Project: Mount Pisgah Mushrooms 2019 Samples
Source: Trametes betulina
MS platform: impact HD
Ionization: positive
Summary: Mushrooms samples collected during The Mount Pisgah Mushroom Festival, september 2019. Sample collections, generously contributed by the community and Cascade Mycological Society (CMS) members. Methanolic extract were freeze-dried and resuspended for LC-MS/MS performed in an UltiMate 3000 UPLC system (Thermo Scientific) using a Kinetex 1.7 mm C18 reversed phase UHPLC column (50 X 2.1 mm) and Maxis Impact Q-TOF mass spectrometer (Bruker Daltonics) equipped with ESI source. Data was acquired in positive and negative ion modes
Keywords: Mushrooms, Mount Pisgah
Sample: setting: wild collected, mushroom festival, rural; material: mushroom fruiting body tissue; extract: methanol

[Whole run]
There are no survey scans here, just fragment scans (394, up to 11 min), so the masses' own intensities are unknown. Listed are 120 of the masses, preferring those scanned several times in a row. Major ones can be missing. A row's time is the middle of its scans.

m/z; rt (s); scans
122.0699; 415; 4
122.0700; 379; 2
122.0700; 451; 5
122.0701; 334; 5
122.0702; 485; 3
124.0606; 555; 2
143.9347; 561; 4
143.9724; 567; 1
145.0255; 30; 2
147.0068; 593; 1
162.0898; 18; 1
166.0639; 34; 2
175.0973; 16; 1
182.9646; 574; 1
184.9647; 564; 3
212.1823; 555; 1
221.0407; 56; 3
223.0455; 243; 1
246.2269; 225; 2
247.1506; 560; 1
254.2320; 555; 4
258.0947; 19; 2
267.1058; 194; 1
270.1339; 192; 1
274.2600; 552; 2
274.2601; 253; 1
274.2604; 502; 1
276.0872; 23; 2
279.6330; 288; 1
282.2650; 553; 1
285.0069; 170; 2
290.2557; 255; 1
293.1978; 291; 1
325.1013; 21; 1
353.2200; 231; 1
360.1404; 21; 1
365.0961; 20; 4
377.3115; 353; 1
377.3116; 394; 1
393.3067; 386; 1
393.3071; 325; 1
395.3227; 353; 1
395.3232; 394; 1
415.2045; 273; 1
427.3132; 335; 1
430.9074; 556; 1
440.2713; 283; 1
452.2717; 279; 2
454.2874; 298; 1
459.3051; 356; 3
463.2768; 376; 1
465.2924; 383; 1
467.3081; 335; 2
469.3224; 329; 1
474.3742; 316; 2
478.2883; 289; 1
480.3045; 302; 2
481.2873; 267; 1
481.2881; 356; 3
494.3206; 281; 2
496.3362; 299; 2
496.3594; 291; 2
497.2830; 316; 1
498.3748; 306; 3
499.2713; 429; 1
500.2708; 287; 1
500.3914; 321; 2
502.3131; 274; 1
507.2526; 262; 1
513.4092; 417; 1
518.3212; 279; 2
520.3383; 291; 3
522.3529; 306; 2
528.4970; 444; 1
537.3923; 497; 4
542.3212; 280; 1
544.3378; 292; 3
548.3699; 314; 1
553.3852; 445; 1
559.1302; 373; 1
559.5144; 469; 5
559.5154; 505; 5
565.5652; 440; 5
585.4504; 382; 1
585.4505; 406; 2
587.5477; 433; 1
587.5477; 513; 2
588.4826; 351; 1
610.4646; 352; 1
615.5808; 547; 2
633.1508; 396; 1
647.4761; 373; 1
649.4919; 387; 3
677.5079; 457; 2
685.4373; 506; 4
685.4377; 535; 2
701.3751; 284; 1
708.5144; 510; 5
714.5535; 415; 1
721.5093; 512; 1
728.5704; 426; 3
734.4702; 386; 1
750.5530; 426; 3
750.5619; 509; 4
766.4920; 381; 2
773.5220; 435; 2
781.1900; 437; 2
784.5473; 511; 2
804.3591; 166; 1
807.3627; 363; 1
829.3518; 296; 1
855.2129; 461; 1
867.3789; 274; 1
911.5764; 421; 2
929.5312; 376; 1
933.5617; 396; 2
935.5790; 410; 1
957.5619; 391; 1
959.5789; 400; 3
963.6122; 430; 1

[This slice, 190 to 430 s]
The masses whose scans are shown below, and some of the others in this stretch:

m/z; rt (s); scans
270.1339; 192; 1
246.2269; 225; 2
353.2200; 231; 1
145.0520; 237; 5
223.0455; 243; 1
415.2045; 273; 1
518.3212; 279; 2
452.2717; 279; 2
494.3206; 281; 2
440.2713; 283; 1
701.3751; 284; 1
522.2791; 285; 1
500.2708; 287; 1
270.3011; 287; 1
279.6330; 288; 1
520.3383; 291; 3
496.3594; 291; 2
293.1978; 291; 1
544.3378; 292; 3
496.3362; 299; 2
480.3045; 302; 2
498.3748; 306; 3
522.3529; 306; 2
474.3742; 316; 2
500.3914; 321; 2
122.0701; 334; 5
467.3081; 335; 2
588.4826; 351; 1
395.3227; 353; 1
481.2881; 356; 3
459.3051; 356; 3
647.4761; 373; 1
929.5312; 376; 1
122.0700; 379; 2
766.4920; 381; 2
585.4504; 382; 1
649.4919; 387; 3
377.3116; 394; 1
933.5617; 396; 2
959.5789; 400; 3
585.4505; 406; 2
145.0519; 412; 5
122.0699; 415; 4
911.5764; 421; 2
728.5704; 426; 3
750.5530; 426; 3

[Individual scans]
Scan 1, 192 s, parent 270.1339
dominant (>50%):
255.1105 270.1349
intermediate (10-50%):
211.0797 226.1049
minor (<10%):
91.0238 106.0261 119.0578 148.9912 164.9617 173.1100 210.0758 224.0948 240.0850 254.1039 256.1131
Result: Ranked ion formulas (unconfirmed): C13H20NO5+, score 0.10. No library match.

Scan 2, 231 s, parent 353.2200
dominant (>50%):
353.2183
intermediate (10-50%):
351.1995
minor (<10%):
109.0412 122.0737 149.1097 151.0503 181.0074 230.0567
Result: Tentative composition C20H30N2NaO2+. A better scan would help confirm this.

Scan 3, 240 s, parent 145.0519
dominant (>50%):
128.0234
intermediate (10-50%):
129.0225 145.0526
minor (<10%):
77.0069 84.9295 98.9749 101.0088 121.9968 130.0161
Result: Ranked ion formulas (unconfirmed): C7H5N4+, score 0.14. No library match.

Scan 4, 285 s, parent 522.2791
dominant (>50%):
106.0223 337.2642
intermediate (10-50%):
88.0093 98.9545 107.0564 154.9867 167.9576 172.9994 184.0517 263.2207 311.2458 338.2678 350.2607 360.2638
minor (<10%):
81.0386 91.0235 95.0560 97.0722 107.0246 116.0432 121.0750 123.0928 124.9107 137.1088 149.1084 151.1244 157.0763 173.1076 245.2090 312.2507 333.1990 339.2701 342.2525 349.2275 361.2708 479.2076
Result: By mass alone: 173.1076 C11H13N2+, 157.0763 C10H9N2+. No formula scored well. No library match.

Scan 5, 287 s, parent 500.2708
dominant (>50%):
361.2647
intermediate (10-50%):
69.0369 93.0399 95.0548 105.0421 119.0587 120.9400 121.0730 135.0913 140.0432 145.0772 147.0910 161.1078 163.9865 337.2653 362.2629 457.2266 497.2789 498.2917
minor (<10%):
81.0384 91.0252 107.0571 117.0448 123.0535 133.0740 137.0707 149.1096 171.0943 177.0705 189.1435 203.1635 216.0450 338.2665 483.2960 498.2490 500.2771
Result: By mass alone: 161.1078 C10H13N2+, 147.0910 C9H11N2+, 135.0913 C8H11N2+, 117.0448 C7H5N2+. No formula scored well. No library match.

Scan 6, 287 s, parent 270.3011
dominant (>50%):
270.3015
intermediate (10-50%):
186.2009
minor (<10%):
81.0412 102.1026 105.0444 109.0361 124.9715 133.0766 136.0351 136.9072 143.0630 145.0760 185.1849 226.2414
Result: No formula scored well. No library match.

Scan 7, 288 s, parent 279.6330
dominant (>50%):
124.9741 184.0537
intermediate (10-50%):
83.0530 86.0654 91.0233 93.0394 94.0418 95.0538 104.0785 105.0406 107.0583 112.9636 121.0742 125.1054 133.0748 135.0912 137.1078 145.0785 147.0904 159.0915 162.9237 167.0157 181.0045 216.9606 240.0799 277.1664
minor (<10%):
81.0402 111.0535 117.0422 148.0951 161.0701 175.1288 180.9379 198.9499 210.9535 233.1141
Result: No formula scored well. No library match.

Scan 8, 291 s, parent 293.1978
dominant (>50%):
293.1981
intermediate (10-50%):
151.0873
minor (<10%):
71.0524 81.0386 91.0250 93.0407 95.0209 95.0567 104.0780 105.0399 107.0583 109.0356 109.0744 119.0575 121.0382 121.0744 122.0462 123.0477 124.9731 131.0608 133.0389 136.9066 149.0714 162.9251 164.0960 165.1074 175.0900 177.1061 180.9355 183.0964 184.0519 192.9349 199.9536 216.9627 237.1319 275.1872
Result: Losses from the precursor: H2O to 275.1872. By mass alone: 131.0608 C8H7N2+. No formula scored well. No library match.

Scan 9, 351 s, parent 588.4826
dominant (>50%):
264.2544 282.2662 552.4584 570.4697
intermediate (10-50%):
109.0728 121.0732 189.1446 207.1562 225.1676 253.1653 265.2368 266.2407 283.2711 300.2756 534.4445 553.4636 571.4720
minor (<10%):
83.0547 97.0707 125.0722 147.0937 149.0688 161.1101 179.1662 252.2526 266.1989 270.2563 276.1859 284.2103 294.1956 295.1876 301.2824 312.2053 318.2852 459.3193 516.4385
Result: Losses from the precursor: H2O to 570.4697, 2 H2O to 552.4584. No formula scored well. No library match.

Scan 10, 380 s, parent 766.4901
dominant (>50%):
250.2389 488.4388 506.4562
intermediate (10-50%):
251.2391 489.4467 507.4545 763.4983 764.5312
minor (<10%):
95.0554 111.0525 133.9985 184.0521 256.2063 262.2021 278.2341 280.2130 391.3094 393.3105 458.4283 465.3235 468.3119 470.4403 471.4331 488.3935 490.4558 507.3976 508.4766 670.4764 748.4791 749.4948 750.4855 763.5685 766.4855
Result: Tentative composition C38H73NO12P+.
Assigned peaks:
- 766.4855: C38H73NO12P+ (precursor)
- 748.4791: C38H71NO11P+
- 507.3976: C31H56O3P+
- 506.4562: C32H60NO3+
- 489.4467: C36H57+
- 488.3935: C27H54NO6+
- 465.3235: C27H45O6+
- 280.2130: C13H30NO5+
- 278.2341: C14H32NO4+
- 262.2021: C13H28NO4+
- 256.2063: C18H26N+

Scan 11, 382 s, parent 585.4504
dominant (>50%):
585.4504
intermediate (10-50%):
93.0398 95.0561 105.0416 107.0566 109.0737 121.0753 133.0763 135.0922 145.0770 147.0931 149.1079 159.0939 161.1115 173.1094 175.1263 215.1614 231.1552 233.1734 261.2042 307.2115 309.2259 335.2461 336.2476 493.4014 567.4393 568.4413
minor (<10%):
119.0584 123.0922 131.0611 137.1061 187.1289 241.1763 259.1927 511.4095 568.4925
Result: Losses from the precursor: H2O to 567.4393. By mass alone: 133.0763 C8H9N2+, 123.0922 C7H11N2+, 121.0753 C7H9N2+. No formula scored well. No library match.

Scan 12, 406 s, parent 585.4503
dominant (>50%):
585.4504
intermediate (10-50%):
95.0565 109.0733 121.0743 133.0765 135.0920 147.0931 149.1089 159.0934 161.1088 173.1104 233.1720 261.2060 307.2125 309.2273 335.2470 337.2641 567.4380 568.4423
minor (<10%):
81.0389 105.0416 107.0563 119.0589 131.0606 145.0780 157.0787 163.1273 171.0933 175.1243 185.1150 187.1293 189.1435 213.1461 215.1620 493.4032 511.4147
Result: Losses from the precursor: H2O to 567.4380. By mass alone: 135.0920 C8H11N2+, 133.0765 C8H9N2+, 131.0606 C8H7N2+. No formula scored well. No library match.

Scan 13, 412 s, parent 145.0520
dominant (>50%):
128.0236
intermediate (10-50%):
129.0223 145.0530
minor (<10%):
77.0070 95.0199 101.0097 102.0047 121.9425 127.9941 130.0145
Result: Ranked ion formulas (unconfirmed): C7H5N4+, score 0.83. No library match.

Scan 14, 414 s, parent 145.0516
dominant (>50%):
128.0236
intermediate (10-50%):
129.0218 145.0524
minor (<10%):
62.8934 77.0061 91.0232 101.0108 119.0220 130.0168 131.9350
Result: Losses from the precursor: NH3 to 128.0236. Ranked ion formulas (unconfirmed): C7H5N4+, score 0.90. If right, neutral C7H4N4, [M+H]+. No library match.

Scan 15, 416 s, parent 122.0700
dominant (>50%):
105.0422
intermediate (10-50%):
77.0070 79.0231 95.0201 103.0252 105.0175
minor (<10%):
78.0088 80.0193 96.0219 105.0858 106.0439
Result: Losses from the precursor: NH3 to 105.0422. No formula scored well. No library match.

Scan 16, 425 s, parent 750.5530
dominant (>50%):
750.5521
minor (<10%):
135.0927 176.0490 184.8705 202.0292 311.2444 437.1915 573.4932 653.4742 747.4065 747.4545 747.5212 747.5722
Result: Tentative composition C41H77NNaO9+. A better scan would help confirm this.

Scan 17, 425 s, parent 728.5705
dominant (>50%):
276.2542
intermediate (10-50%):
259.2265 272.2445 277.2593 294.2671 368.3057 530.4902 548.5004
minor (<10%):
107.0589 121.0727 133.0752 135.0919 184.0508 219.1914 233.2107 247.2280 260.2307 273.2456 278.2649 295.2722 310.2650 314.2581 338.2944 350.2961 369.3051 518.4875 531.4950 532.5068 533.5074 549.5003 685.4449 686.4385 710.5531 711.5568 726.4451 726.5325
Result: Likely the lipid HexCer 35:2;O3 (C41H77NO9, [M+H]+). A better scan would help confirm this.
Assigned peaks:
- 710.5531: C41H76NO8+
- 549.5003: C39H65O+
- 533.5074: C39H65+
- 532.5068: C35H66NO2+
- 368.3057: C26H40O+•
- 276.2542: C15H34NO3+
- 259.2265: C15H31O3+

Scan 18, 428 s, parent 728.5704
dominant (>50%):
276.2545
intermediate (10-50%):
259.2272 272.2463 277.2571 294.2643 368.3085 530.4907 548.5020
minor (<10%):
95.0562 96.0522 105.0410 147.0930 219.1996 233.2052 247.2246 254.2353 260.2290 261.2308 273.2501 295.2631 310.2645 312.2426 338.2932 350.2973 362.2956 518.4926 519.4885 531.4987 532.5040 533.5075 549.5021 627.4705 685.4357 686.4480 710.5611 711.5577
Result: Likely the lipid HexCer 35:2;O3 (C41H77NO9, [M+H]+). A better scan would help confirm this.
Assigned peaks:
- 549.5021: C39H65O+
- 548.5020: C35H66NO3+
- 531.4987: C32H67O5+
- 368.3085: C26H40O+•
- 276.2545: C15H34NO3+
- 259.2272: C15H31O3+

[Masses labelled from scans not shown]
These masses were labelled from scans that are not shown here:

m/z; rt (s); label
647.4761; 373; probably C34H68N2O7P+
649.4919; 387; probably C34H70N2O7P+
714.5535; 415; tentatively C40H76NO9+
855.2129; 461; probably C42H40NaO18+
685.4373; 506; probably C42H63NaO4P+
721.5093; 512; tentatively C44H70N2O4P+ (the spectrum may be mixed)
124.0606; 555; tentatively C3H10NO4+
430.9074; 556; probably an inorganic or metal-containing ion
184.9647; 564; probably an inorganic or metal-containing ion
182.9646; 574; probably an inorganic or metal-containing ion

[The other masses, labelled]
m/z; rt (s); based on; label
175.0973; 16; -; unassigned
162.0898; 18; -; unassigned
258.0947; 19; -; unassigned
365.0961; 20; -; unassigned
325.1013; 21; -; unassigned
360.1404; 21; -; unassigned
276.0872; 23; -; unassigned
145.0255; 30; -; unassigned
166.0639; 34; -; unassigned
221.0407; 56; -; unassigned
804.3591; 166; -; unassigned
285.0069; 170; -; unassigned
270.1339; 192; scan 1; unassigned
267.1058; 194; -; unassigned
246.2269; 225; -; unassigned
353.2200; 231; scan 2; tentatively C20H30N2NaO2+
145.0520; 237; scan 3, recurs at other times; unassigned (perhaps background, or a peak's tail)
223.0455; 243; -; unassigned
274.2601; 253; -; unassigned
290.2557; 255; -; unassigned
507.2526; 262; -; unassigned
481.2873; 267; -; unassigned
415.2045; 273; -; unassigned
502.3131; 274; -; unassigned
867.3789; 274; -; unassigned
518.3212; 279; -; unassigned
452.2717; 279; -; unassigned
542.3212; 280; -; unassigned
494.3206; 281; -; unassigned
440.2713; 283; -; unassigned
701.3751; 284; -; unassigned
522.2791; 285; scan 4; unassigned
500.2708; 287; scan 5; unassigned
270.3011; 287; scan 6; unassigned
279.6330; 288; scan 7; unassigned
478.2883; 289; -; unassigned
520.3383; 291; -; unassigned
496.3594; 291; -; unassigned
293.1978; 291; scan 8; unassigned
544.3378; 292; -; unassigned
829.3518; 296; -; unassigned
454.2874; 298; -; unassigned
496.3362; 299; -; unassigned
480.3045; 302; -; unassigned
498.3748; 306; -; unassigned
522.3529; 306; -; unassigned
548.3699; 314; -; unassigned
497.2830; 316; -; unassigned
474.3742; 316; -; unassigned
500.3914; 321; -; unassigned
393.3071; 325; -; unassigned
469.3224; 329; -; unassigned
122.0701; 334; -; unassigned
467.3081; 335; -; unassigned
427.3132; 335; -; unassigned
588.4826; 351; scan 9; unassigned
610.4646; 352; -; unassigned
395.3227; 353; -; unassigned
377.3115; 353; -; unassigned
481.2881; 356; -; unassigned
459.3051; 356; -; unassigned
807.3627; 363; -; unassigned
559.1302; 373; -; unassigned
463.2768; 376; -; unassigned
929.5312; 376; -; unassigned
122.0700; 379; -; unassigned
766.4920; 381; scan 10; tentatively C38H73NO12P+
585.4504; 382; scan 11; unassigned
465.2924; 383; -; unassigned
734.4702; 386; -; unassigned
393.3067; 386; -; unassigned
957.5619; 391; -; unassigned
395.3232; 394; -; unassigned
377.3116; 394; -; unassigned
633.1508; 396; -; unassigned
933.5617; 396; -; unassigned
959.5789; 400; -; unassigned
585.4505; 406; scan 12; unassigned
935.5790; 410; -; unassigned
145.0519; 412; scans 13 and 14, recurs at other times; unassigned (perhaps background, or a peak's tail)
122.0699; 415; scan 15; unassigned
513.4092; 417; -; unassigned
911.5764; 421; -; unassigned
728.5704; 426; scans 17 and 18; likely HexCer 35:2;O3, C41H77NO9 [M+H]+
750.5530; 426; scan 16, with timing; probably [M+Na]+ of the molecule that gives 728.5704 (likely HexCer 35:2;O3)
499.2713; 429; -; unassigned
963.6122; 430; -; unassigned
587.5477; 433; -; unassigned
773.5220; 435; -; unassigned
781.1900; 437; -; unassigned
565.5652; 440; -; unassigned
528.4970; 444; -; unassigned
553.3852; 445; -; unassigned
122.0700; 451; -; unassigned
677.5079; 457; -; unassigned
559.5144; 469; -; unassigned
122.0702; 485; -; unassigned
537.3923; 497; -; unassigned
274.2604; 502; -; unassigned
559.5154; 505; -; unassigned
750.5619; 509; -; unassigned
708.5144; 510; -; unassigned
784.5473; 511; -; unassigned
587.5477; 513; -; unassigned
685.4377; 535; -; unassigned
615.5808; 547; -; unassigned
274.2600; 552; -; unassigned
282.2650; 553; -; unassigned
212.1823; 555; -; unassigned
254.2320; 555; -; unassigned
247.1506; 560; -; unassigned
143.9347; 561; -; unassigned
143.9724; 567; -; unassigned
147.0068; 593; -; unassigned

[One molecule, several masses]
- At 426 s, 2 masses probably come from one molecule, likely HexCer 35:2;O3 (C41H77NO9): 728.5704 [M+H]+ and 750.5530 [M+Na]+.